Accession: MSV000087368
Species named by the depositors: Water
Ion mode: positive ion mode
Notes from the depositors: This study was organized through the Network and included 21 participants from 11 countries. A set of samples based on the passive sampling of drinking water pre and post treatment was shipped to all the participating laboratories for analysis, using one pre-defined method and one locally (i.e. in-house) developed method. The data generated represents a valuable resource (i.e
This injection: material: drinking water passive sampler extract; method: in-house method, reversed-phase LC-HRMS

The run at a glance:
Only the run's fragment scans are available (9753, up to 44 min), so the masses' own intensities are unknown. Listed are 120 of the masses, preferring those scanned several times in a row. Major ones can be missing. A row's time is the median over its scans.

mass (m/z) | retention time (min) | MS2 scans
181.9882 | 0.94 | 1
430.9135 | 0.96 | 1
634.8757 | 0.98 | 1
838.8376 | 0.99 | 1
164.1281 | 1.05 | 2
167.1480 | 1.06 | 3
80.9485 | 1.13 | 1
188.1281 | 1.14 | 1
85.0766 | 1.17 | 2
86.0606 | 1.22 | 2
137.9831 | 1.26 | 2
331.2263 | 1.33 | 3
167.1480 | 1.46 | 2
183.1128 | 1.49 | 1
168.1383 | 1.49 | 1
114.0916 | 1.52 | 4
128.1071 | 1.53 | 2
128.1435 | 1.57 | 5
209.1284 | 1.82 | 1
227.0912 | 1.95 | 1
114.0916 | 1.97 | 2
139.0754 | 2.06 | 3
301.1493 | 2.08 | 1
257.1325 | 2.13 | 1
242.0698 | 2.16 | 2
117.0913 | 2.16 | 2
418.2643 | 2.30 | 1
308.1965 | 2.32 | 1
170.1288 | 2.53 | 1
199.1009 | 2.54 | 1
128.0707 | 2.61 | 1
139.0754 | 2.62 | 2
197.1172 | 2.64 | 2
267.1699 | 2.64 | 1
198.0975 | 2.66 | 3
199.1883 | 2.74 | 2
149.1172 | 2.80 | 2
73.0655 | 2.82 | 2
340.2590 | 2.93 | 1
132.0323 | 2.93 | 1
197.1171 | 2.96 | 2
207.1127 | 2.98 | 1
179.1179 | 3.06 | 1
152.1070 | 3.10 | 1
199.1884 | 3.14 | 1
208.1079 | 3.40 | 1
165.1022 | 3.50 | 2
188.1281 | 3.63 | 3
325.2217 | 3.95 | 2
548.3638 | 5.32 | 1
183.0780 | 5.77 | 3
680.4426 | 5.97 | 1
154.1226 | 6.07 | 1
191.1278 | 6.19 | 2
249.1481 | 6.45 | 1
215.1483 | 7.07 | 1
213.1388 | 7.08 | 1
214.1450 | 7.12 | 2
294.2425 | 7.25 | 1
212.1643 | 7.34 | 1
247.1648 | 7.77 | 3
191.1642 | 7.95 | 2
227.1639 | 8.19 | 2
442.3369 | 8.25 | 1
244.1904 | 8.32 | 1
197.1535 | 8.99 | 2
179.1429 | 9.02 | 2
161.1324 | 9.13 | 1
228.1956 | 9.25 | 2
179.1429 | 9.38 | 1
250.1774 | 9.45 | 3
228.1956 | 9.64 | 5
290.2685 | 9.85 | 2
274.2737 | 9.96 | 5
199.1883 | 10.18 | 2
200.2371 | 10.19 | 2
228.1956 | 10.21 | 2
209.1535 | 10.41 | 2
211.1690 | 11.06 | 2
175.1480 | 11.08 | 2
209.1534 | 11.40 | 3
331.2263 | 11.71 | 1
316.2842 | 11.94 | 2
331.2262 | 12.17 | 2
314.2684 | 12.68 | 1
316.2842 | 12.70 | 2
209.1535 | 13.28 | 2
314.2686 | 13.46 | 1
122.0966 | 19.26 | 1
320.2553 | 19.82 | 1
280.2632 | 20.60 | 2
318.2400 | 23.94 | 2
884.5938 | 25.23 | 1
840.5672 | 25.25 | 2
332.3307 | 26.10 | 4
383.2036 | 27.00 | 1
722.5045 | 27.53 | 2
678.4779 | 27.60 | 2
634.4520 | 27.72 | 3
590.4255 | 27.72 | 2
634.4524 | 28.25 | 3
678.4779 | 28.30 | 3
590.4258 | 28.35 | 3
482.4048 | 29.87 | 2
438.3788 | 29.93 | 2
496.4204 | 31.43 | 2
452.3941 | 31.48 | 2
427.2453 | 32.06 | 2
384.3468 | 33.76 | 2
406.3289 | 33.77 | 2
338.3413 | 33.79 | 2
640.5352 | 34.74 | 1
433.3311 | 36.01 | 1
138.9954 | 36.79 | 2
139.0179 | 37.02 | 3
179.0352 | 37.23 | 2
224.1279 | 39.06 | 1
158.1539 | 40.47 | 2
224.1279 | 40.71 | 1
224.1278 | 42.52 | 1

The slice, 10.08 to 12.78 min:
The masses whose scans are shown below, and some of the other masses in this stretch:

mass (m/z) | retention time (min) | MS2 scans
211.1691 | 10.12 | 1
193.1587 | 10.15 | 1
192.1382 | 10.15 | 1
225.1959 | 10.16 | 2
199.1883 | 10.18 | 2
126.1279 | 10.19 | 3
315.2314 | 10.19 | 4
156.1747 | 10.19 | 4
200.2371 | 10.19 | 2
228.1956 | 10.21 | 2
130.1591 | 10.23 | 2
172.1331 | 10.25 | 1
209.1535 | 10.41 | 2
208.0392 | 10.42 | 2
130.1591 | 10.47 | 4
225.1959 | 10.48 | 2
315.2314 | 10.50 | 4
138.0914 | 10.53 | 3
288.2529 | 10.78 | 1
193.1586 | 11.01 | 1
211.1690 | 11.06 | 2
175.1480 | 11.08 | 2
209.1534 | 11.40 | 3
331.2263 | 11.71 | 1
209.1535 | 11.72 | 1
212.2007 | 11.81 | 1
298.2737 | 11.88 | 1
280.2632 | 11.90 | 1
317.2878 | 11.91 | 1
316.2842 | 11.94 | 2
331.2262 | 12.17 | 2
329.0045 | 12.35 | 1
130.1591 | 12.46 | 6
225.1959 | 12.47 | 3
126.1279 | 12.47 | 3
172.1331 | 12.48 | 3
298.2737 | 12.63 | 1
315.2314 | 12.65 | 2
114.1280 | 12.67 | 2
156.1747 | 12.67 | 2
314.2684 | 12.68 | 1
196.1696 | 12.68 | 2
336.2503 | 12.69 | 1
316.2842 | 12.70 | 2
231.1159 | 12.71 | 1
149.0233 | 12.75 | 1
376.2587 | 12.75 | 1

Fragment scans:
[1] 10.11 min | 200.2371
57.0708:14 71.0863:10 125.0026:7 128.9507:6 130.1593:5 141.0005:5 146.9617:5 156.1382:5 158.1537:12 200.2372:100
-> The ion is C13H30N+.

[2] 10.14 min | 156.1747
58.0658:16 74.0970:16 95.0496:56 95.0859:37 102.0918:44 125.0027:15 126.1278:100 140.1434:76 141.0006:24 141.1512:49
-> The ion is C10H22N+.
Annotated peaks: 58.0658 = C3H8N+ (loss of C7H14) | 74.0970 = C4H12N+ (loss of C6H10) | 126.1278 = C8H16N+ (loss of C2H6) | 140.1434 = C9H18N+ (loss of CH4)

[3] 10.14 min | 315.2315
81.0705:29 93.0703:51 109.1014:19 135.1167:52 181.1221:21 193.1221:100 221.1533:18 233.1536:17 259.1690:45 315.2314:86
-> Ion C21H31O2+, likely [M+H]+ of C21H30O2; structure open.
Candidates for C21H30O2 [M+H]+, with the chance of each: delta9-Tetrahydrocannabinol, CCCCCc1cc(O)c2c(c1)OC(C)(C)C1CCC(C)=CC21, p=0.21 | Cannabidiol, C=C(C)C1CCC(C)=CC1c1c(O)cc(CCCCC)cc1O, p=0.19 | Isotetrahydrocannabinol, C=C(C)C1CCC2(C)CC1c1c(O)cc(CCCCC)cc1O2, p=0.04 | C=C(C)C1CCC=C(C)C1c1c(O)cc(CCCCC)cc1O, p=0.04 | CC=CC1CCC(C)=CC1c1c(O)cc(CCCCC)cc1O, p=0.04 | other, p=0.48
Annotated peaks: 81.0705 = C6H9+ | 93.0703 = C7H9+ | 109.1014 = C8H13+ | 135.1167 = C10H15+ (loss of C11H16O2) | 181.1221 = C11H17O2+ (loss of C10H14) | 193.1221 = C12H17O2+ (loss of C9H14) | 221.1533 = C14H21O2+ (loss of C7H10) | 233.1536 = C15H21O2+ (loss of C6H10) | 259.1690 = C17H23O2+ (loss of C4H8) | 315.2314 = C21H31O2+ (precursor)

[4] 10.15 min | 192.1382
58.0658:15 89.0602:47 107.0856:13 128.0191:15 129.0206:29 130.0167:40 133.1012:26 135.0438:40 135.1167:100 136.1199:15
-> Fragments with one fitting formula: 135.1167 C10H15+, 133.1012 C10H13+, 107.0856 C8H11+.

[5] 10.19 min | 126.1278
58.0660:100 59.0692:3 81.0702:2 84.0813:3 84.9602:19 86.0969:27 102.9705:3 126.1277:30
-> The ion is C8H16N+. Possibly formed in the source.
Annotated peaks: 58.0660 = C3H8N+ (loss of C5H8) | 86.0969 = C5H12N+ (loss of C3H4) | 126.1277 = C8H16N+ (precursor)

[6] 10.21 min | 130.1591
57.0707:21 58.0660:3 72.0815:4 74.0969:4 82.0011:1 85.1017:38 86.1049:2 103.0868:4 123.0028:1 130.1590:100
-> The ion is C8H20N+. Likely class: Organonitrogen compounds.
Annotated peaks: 57.0707 = C4H9+ (loss of C4H11N) | 58.0660 = C3H8N+ (loss of C5H12) | 72.0815 = C4H10N+ (loss of C4H10) | 74.0969 = C4H12N+ (loss of C4H8) | 85.1017 = C6H13+ (loss of C2H7N) | 130.1590 = C8H20N+ (precursor)

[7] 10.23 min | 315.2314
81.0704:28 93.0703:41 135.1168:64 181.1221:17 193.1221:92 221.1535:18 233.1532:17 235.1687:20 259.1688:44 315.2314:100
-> Ion C21H31O2+, likely [M+H]+ of C21H30O2; structure open.
Candidates for C21H30O2 [M+H]+, with the chance of each: delta9-Tetrahydrocannabinol, CCCCCc1cc(O)c2c(c1)OC(C)(C)C1CCC(C)=CC21, p=0.21 | Cannabidiol, C=C(C)C1CCC(C)=CC1c1c(O)cc(CCCCC)cc1O, p=0.19 | Isotetrahydrocannabinol, C=C(C)C1CCC2(C)CC1c1c(O)cc(CCCCC)cc1O2, p=0.04 | C=C(C)C1CCC=C(C)C1c1c(O)cc(CCCCC)cc1O, p=0.04 | CC=CC1CCC(C)=CC1c1c(O)cc(CCCCC)cc1O, p=0.04 | other, p=0.48
Annotated peaks: 81.0704 = C6H9+ | 93.0703 = C7H9+ | 135.1168 = C10H15+ (loss of C11H16O2) | 181.1221 = C11H17O2+ (loss of C10H14) | 193.1221 = C12H17O2+ (loss of C9H14) | 221.1535 = C14H21O2+ (loss of C7H10) | 233.1532 = C15H21O2+ (loss of C6H10) | 235.1687 = C15H23O2+ (loss of C6H8) | 259.1688 = C17H23O2+ (loss of C4H8) | 315.2314 = C21H31O2+ (precursor)

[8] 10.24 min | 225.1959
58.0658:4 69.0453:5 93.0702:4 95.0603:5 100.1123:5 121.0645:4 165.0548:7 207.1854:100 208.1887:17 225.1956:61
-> Ion C13H25N2O+, likely [M+H]+ of C13H24N2O; structure open.
Candidates for C13H24N2O [M+H]+, with the chance of each: 1-(1H-imidazol-2-yl)decan-1-ol, CCCCCCCCCC(O)c1ncc[nH]1, p=0.36 | 1-(1H-imidazol-2-yl)decan-2-ol, CCCCCCCCC(O)Cc1ncc[nH]1, p=0.12 | CCCCCCCCCC(O)c1cnc[nH]1 (in silico), p=0.04 | other, p=0.48
Annotated peaks: 69.0453 = C3H5N2+ (loss of C10H20O) | 95.0603 = C5H7N2+ (loss of C8H18O) | 100.1123 = C6H14N+ (loss of C7H11NO) | 207.1854 = C13H23N2+ (loss of H2O) | 225.1956 = C13H25N2O+ (precursor)

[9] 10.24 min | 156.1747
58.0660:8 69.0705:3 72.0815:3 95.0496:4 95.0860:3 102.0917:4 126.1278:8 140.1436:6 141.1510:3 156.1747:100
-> The ion is C10H22N+.
Candidates for C10H22N [M]+, with the chance of each: 1,1,4,4-tetramethylazepan-1-ium, CC1(C)CCC[N+](C)(C)CC1, p=0.10 | 1,1,2,2,3,3-hexamethylpyrrolidin-1-ium, CC1(C)CC[N+](C)(C)C1(C)C, p=0.04 | other, p=0.86
Annotated peaks: 58.0660 = C3H8N+ (loss of C7H14) | 69.0705 = C5H9+ (loss of C5H13N) | 72.0815 = C4H10N+ (loss of C6H12) | 126.1278 = C8H16N+ (loss of C2H6) | 140.1436 = C9H18N+ (loss of CH4) | 156.1747 = C10H22N+ (precursor)

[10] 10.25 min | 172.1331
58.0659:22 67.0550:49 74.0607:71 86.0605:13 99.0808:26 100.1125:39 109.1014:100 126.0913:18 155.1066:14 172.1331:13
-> The ion is C9H18NO2+.
Annotated peaks: 67.0550 = C5H7+ (loss of C4H11NO2) | 99.0808 = C6H11O+ (loss of C3H7NO) | 109.1014 = C8H13+ (loss of CH5NO2) | 155.1066 = C9H15O2+ (loss of NH3) | 172.1331 = C9H18NO2+ (precursor)

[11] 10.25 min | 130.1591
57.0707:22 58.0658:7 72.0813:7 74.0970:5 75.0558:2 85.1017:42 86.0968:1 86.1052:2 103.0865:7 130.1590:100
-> The ion is C8H20N+. Likely class: Organonitrogen compounds.
Annotated peaks: 57.0707 = C4H9+ (loss of C4H11N) | 58.0658 = C3H8N+ (loss of C5H12) | 72.0813 = C4H10N+ (loss of C4H10) | 74.0970 = C4H12N+ (loss of C4H8) | 85.1017 = C6H13+ (loss of C2H7N) | 130.1590 = C8H20N+ (precursor)

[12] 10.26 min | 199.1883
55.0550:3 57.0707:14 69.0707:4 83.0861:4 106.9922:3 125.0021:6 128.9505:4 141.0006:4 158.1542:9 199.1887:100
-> The ion is C12H24NO+. The selected precursor is its M+1 isotope peak.

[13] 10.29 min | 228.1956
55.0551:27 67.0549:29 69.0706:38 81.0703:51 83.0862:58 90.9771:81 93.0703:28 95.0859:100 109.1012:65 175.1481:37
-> The ion is C13H26NO2+.
Annotated peaks: 55.0551 = C4H7+ (loss of C9H19NO2) | 67.0549 = C5H7+ (loss of C8H19NO2) | 69.0706 = C5H9+ (loss of C8H17NO2) | 81.0703 = C6H9+ (loss of C7H17NO2) | 83.0862 = C6H11+ (loss of C7H15NO2) | 93.0703 = C7H9+ | 95.0859 = C7H11+ (loss of C6H15NO2) | 109.1012 = C8H13+ (loss of C5H13NO2) | 175.1481 = C13H19+ (loss of 2 H2O + NH3)

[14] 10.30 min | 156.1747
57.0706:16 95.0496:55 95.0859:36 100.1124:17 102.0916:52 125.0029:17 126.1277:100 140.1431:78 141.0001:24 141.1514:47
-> The ion is C10H22N+.
Annotated peaks: 57.0706 = C4H9+ (loss of C6H13N) | 100.1124 = C6H14N+ (loss of C4H8) | 126.1277 = C8H16N+ (loss of C2H6) | 140.1431 = C9H18N+ (loss of CH4)

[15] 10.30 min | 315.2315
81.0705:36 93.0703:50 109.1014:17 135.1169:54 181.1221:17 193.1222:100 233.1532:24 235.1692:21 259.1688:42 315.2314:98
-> Ion C21H31O2+, likely [M+H]+ of C21H30O2; structure open.
Candidates for C21H30O2 [M+H]+, with the chance of each: delta9-Tetrahydrocannabinol, CCCCCc1cc(O)c2c(c1)OC(C)(C)C1CCC(C)=CC21, p=0.21 | Cannabidiol, C=C(C)C1CCC(C)=CC1c1c(O)cc(CCCCC)cc1O, p=0.19 | Isotetrahydrocannabinol, C=C(C)C1CCC2(C)CC1c1c(O)cc(CCCCC)cc1O2, p=0.04 | C=C(C)C1CCC=C(C)C1c1c(O)cc(CCCCC)cc1O, p=0.04 | CC=CC1CCC(C)=CC1c1c(O)cc(CCCCC)cc1O, p=0.04 | other, p=0.48
Annotated peaks: 81.0705 = C6H9+ | 93.0703 = C7H9+ | 109.1014 = C8H13+ | 135.1169 = C10H15+ (loss of C11H16O2) | 181.1221 = C11H17O2+ (loss of C10H14) | 193.1222 = C12H17O2+ (loss of C9H14) | 233.1532 = C15H21O2+ (loss of C6H10) | 235.1692 = C15H23O2+ (loss of C6H8) | 259.1688 = C17H23O2+ (loss of C4H8) | 315.2314 = C21H31O2+ (precursor)

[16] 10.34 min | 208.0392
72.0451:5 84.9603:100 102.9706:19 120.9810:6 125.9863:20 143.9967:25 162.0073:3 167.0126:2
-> Likely calcium adduct ion: CaC7H10N3O2+.

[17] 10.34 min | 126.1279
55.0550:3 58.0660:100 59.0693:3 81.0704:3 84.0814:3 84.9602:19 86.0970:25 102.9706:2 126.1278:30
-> The ion is C8H16N+. Possibly formed in the source.
Annotated peaks: 58.0660 = C3H8N+ (loss of C5H8) | 86.0970 = C5H12N+ (loss of C3H4) | 126.1278 = C8H16N+ (precursor)

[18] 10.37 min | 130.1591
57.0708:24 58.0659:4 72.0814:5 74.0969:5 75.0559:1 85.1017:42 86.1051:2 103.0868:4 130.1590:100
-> The ion is C8H20N+. Likely class: Organonitrogen compounds.
Annotated peaks: 57.0708 = C4H9+ (loss of C4H11N) | 58.0659 = C3H8N+ (loss of C5H12) | 72.0814 = C4H10N+ (loss of C4H10) | 74.0969 = C4H12N+ (loss of C4H8) | 85.1017 = C6H13+ (loss of C2H7N) | 130.1590 = C8H20N+ (precursor)

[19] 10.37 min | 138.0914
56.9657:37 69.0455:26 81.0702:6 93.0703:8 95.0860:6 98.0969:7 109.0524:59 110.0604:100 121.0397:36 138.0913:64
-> Ion C8H12NO+, likely [M+H]+ of C8H11NO; structure open.
Candidates for C8H11NO [M+H]+, with the chance of each: 4-(ethylamino)phenol, CCNc1ccc(O)cc1, p=0.15 | other, p=0.85
Annotated peaks: 81.0702 = C6H9+ (loss of C2H3NO) | 93.0703 = C7H9+ (loss of CH3NO) | 95.0860 = C7H11+ (loss of HNCO) | 109.0524 = C6H7NO+• | 110.0604 = C6H8NO+ (loss of C2H4) | 138.0913 = C8H12NO+ (precursor)

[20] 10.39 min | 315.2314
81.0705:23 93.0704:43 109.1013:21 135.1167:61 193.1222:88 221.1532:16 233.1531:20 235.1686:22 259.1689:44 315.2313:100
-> Ion C21H31O2+, likely [M+H]+ of C21H30O2; structure open.
Candidates for C21H30O2 [M+H]+, with the chance of each: delta9-Tetrahydrocannabinol, CCCCCc1cc(O)c2c(c1)OC(C)(C)C1CCC(C)=CC21, p=0.21 | Cannabidiol, C=C(C)C1CCC(C)=CC1c1c(O)cc(CCCCC)cc1O, p=0.19 | Isotetrahydrocannabinol, C=C(C)C1CCC2(C)CC1c1c(O)cc(CCCCC)cc1O2, p=0.04 | C=C(C)C1CCC=C(C)C1c1c(O)cc(CCCCC)cc1O, p=0.04 | CC=CC1CCC(C)=CC1c1c(O)cc(CCCCC)cc1O, p=0.04 | other, p=0.48
Annotated peaks: 81.0705 = C6H9+ | 93.0704 = C7H9+ | 109.1013 = C8H13+ | 135.1167 = C10H15+ (loss of C11H16O2) | 193.1222 = C12H17O2+ (loss of C9H14) | 221.1532 = C14H21O2+ (loss of C7H10) | 233.1531 = C15H21O2+ (loss of C6H10) | 235.1686 = C15H23O2+ (loss of C6H8) | 259.1689 = C17H23O2+ (loss of C4H8) | 315.2313 = C21H31O2+ (precursor)

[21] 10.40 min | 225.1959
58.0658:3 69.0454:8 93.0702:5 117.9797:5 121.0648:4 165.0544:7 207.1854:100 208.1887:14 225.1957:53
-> Ion C13H25N2O+, likely [M+H]+ of C13H24N2O; structure open.
Candidates for C13H24N2O [M+H]+, with the chance of each: 1-(1H-imidazol-2-yl)decan-1-ol, CCCCCCCCCC(O)c1ncc[nH]1, p=0.36 | 1-(1H-imidazol-2-yl)decan-2-ol, CCCCCCCCC(O)Cc1ncc[nH]1, p=0.12 | CCCCCCCCCC(O)c1cnc[nH]1 (in silico), p=0.04 | other, p=0.48
Annotated peaks: 69.0454 = C3H5N2+ (loss of C10H20O) | 93.0702 = C7H9+ (loss of C6H16N2O) | 207.1854 = C13H23N2+ (loss of H2O) | 225.1957 = C13H25N2O+ (precursor)

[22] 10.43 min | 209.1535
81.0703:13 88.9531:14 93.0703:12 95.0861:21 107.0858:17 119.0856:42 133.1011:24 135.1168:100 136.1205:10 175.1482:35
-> Ion C13H21O2+, likely [M+H]+ of C13H20O2; structure open.
Annotated peaks: 81.0703 = C6H9+ (loss of C7H12O2) | 93.0703 = C7H9+ (loss of C6H12O2) | 95.0861 = C7H11+ (loss of C6H10O2) | 107.0858 = C8H11+ (loss of C5H10O2) | 119.0856 = C9H11+ (loss of C4H10O2) | 133.1011 = C10H13+ (loss of C3H8O2) | 135.1168 = C10H15+ (loss of C3H6O2)

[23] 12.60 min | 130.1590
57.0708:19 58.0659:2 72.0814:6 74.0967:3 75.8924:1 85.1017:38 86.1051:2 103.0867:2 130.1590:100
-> The ion is C8H20N+. Likely class: Organonitrogen compounds.
Annotated peaks: 57.0708 = C4H9+ (loss of C4H11N) | 58.0659 = C3H8N+ (loss of C5H12) | 72.0814 = C4H10N+ (loss of C4H10) | 74.0967 = C4H12N+ (loss of C4H8) | 85.1017 = C6H13+ (loss of C2H7N) | 130.1590 = C8H20N+ (precursor)

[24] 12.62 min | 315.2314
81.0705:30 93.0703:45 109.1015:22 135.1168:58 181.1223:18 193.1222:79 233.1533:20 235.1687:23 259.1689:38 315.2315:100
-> Ion C21H31O2+, likely [M+H]+ of C21H30O2; structure open.
Candidates for C21H30O2 [M+H]+, with the chance of each: delta9-Tetrahydrocannabinol, CCCCCc1cc(O)c2c(c1)OC(C)(C)C1CCC(C)=CC21, p=0.21 | Cannabidiol, C=C(C)C1CCC(C)=CC1c1c(O)cc(CCCCC)cc1O, p=0.19 | Isotetrahydrocannabinol, C=C(C)C1CCC2(C)CC1c1c(O)cc(CCCCC)cc1O2, p=0.04 | C=C(C)C1CCC=C(C)C1c1c(O)cc(CCCCC)cc1O, p=0.04 | CC=CC1CCC(C)=CC1c1c(O)cc(CCCCC)cc1O, p=0.04 | other, p=0.48
Annotated peaks: 81.0705 = C6H9+ | 93.0703 = C7H9+ | 109.1015 = C8H13+ | 135.1168 = C10H15+ (loss of C11H16O2) | 181.1223 = C11H17O2+ (loss of C10H14) | 193.1222 = C12H17O2+ (loss of C9H14) | 233.1533 = C15H21O2+ (loss of C6H10) | 235.1687 = C15H23O2+ (loss of C6H8) | 259.1689 = C17H23O2+ (loss of C4H8) | 315.2315 = C21H31O2+ (precursor)

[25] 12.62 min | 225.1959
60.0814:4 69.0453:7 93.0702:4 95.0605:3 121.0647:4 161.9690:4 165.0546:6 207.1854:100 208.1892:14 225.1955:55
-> Ion C13H25N2O+, likely [M+H]+ of C13H24N2O; structure open.
Candidates for C13H24N2O [M+H]+, with the chance of each: 1-(1H-imidazol-2-yl)decan-1-ol, CCCCCCCCCC(O)c1ncc[nH]1, p=0.36 | 1-(1H-imidazol-2-yl)decan-2-ol, CCCCCCCCC(O)Cc1ncc[nH]1, p=0.12 | CCCCCCCCCC(O)c1cnc[nH]1 (in silico), p=0.04 | other, p=0.48
Annotated peaks: 69.0453 = C3H5N2+ (loss of C10H20O) | 121.0647 = C8H9O+ | 207.1854 = C13H23N2+ (loss of H2O) | 225.1955 = C13H25N2O+ (precursor)

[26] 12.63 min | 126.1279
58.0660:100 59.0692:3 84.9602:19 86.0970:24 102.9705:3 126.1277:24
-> The ion is C8H16N+. Possibly formed in the source.
Annotated peaks: 58.0660 = C3H8N+ (loss of C5H8) | 86.0970 = C5H12N+ (loss of C3H4) | 126.1277 = C8H16N+ (precursor)

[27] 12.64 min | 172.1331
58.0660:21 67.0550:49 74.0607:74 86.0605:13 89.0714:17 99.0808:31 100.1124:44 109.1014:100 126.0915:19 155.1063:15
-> The ion is C9H18NO2+.
Annotated peaks: 67.0550 = C5H7+ (loss of C4H11NO2) | 99.0808 = C6H11O+ (loss of C3H7NO) | 109.1014 = C8H13+ (loss of CH5NO2) | 155.1063 = C9H15O2+ (loss of NH3)

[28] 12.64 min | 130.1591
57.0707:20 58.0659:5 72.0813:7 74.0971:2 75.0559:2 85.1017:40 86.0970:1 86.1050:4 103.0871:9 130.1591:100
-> The ion is C8H20N+. Likely class: Organonitrogen compounds.
Annotated peaks: 57.0707 = C4H9+ (loss of C4H11N) | 58.0659 = C3H8N+ (loss of C5H12) | 72.0813 = C4H10N+ (loss of C4H10) | 74.0971 = C4H12N+ (loss of C4H8) | 85.1017 = C6H13+ (loss of C2H7N) | 130.1591 = C8H20N+ (precursor)

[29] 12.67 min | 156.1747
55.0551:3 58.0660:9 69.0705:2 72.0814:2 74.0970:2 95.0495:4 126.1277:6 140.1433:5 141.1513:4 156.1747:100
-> The ion is C10H22N+.
Candidates for C10H22N [M]+, with the chance of each: 1,1,4,4-tetramethylazepan-1-ium, CC1(C)CCC[N+](C)(C)CC1, p=0.10 | 1,1,2,2,3,3-hexamethylpyrrolidin-1-ium, CC1(C)CC[N+](C)(C)C1(C)C, p=0.04 | other, p=0.86
Annotated peaks: 55.0551 = C4H7+ (loss of C6H15N) | 58.0660 = C3H8N+ (loss of C7H14) | 69.0705 = C5H9+ (loss of C5H13N) | 72.0814 = C4H10N+ (loss of C6H12) | 74.0970 = C4H12N+ (loss of C6H10) | 126.1277 = C8H16N+ (loss of C2H6) | 140.1433 = C9H18N+ (loss of CH4) | 156.1747 = C10H22N+ (precursor)

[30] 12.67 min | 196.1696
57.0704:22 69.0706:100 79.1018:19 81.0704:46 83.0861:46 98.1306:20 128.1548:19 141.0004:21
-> The ion is C12H22NO+.
Annotated peaks: 57.0704 = C4H9+ (loss of C8H13NO) | 69.0706 = C5H9+ (loss of C7H13NO) | 81.0704 = C6H9+ (loss of C6H13NO) | 83.0861 = C6H11+ (loss of C6H11NO)

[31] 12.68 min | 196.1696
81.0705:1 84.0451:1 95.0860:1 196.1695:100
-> The ion is C12H22NO+.
Annotated peaks: 81.0705 = C6H9+ (loss of C6H13NO) | 84.0451 = C4H6NO+ (loss of C8H16) | 95.0860 = C7H11+ (loss of C5H11NO) | 196.1695 = C12H22NO+ (precursor)

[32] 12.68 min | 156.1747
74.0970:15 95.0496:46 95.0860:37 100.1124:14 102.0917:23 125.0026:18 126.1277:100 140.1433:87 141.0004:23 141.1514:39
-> The ion is C10H22N+.
Annotated peaks: 74.0970 = C4H12N+ (loss of C6H10) | 100.1124 = C6H14N+ (loss of C4H8) | 126.1277 = C8H16N+ (loss of C2H6) | 140.1433 = C9H18N+ (loss of CH4)

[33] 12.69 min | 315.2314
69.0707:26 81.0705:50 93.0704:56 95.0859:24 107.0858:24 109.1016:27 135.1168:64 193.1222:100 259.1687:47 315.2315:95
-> Ion C21H31O2+, likely [M+H]+ of C21H30O2; structure open.
Candidates for C21H30O2 [M+H]+, with the chance of each: delta9-Tetrahydrocannabinol, CCCCCc1cc(O)c2c(c1)OC(C)(C)C1CCC(C)=CC21, p=0.20 | Cannabidiol, C=C(C)C1CCC(C)=CC1c1c(O)cc(CCCCC)cc1O, p=0.19 | Isotetrahydrocannabinol, C=C(C)C1CCC2(C)CC1c1c(O)cc(CCCCC)cc1O2, p=0.04 | C=C(C)C1CCC=C(C)C1c1c(O)cc(CCCCC)cc1O, p=0.04 | CC=CC1CCC(C)=CC1c1c(O)cc(CCCCC)cc1O, p=0.04 | other, p=0.49
Annotated peaks: 69.0707 = C5H9+ | 81.0705 = C6H9+ | 93.0704 = C7H9+ | 95.0859 = C7H11+ | 107.0858 = C8H11+ | 109.1016 = C8H13+ | 135.1168 = C10H15+ (loss of C11H16O2) | 193.1222 = C12H17O2+ (loss of C9H14) | 259.1687 = C17H23O2+ (loss of C4H8) | 315.2315 = C21H31O2+ (precursor)

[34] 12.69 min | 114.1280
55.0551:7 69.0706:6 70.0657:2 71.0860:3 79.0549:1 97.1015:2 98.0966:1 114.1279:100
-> Ion C7H16N+, likely [M+H]+ of C7H15N; structure open.
Candidates for C7H15N [M+H]+, with the chance of each: Azocane, C1CCCNCCC1, p=0.10 | 2,6-Dimethylpiperidine, CC1CCCC(C)N1, p=0.04 | hept-6-en-1-amine, C=CCCCCCN, p=0.03 | N-ethenyl-3-methylbutan-1-amine, C=CNCCC(C)C, p=0.03 | other, p=0.80
Annotated peaks: 55.0551 = C4H7+ (loss of C3H9N) | 69.0706 = C5H9+ (loss of C2H7N) | 70.0657 = C4H8N+ (loss of C3H8) | 71.0860 = C5H11+ (loss of C2H5N) | 97.1015 = C7H13+ (loss of NH3) | 98.0966 = C6H12N+ (loss of CH4) | 114.1279 = C7H16N+ (precursor)

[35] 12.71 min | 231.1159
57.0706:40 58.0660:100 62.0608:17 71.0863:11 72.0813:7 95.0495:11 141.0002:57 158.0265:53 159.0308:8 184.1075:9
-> Ion formula probably C10H19N2O2S+.
Candidates for C10H15NO2S [M+NH4]+, with the chance of each: N-tert-butylbenzenesulfonamide, CC(C)(C)NS(=O)(=O)c1ccccc1, p=0.27 | other, p=0.73
Annotated peaks: 57.0706 = C4H9+ (loss of C6H10N2O2S) | 58.0660 = C3H8N+ (loss of C7H11NO2S) | 62.0608 = C2H8NO+ (loss of C8H11NOS) | 71.0863 = C5H11+ (loss of C5H8N2O2S) | 72.0813 = C4H10N+ (loss of C6H9NO2S) | 95.0495 = C6H7O+ (loss of C4H12N2OS) | 158.0265 = C6H8NO2S+ (loss of C4H11N)

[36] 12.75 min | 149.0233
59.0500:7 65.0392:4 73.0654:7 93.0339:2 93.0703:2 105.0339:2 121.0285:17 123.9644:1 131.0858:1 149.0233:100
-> The ion is C8H5O3+.
Annotated peaks: 65.0392 = C5H5+ (loss of C3O3) | 93.0339 = C6H5O+ (loss of C2O2) | 105.0339 = C7H5O+ (loss of CO2) | 121.0285 = C7H5O2+ (loss of CO) | 149.0233 = C8H5O3+ (precursor)

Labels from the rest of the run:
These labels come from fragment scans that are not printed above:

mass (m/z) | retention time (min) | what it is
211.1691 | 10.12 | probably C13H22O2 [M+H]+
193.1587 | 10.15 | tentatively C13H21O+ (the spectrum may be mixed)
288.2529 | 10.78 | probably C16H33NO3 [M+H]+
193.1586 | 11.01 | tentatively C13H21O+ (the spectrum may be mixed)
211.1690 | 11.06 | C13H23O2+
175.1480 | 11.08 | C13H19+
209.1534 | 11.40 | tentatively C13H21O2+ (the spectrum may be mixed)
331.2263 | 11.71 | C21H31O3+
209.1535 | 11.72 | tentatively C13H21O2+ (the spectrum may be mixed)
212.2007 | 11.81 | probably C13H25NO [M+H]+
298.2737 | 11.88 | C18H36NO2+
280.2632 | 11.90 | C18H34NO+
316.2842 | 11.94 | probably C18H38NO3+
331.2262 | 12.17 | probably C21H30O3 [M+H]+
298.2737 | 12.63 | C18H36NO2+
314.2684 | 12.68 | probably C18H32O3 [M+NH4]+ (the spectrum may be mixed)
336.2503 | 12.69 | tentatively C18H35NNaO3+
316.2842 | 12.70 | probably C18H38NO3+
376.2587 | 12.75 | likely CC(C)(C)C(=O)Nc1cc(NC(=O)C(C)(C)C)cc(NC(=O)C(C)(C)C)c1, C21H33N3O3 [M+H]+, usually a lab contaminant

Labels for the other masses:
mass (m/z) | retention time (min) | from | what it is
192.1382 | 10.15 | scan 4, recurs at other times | unknown (perhaps background, or a peak's tail)
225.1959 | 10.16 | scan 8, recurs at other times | probably C13H24N2O [M+H]+ (perhaps background, or a peak's tail)
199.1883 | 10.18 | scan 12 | perhaps an isotope peak of C12H24NO+
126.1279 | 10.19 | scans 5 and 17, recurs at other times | probably C8H16N+ (perhaps background, or a peak's tail)
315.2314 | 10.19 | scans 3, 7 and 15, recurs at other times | probably C21H30O2 [M+H]+ (perhaps background, or a peak's tail)
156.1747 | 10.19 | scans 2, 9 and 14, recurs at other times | C10H22N+ (perhaps background, or a peak's tail)
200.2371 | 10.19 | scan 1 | probably C13H30N+
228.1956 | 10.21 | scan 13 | C13H26NO2+
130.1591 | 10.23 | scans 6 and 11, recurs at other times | C8H20N+ (perhaps background, or a peak's tail)
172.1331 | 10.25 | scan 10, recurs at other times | C9H18NO2+ (perhaps background, or a peak's tail)
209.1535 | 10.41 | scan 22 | probably C13H20O2 [M+H]+
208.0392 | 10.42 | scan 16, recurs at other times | probably a calcium adduct ion (perhaps background, or a peak's tail)
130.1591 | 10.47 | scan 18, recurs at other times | C8H20N+ (perhaps background, or a peak's tail)
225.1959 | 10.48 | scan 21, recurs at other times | probably C13H24N2O [M+H]+ (perhaps background, or a peak's tail)
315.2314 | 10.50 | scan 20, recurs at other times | probably C21H30O2 [M+H]+ (perhaps background, or a peak's tail)
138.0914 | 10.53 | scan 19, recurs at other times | probably C8H11NO [M+H]+ (perhaps background, or a peak's tail)
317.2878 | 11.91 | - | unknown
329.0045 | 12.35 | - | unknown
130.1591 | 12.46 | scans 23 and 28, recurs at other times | C8H20N+ (perhaps background, or a peak's tail)
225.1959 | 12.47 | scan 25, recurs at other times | probably C13H24N2O [M+H]+ (perhaps background, or a peak's tail)
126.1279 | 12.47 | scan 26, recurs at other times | probably C8H16N+ (perhaps background, or a peak's tail)
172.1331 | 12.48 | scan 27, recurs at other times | C9H18NO2+ (perhaps background, or a peak's tail)
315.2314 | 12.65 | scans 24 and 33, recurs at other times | probably C21H30O2 [M+H]+ (perhaps background, or a peak's tail)
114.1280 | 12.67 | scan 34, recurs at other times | probably C7H15N [M+H]+ (perhaps background, or a peak's tail)
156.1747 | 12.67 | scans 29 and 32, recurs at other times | C10H22N+ (perhaps background, or a peak's tail)
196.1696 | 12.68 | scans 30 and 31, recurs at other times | C12H22NO+ (perhaps background, or a peak's tail)
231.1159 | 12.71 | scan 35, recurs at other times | tentatively C10H19N2O2S+ (perhaps background, or a peak's tail)
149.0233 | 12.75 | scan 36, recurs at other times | C8H5O3+ (perhaps background, or a peak's tail)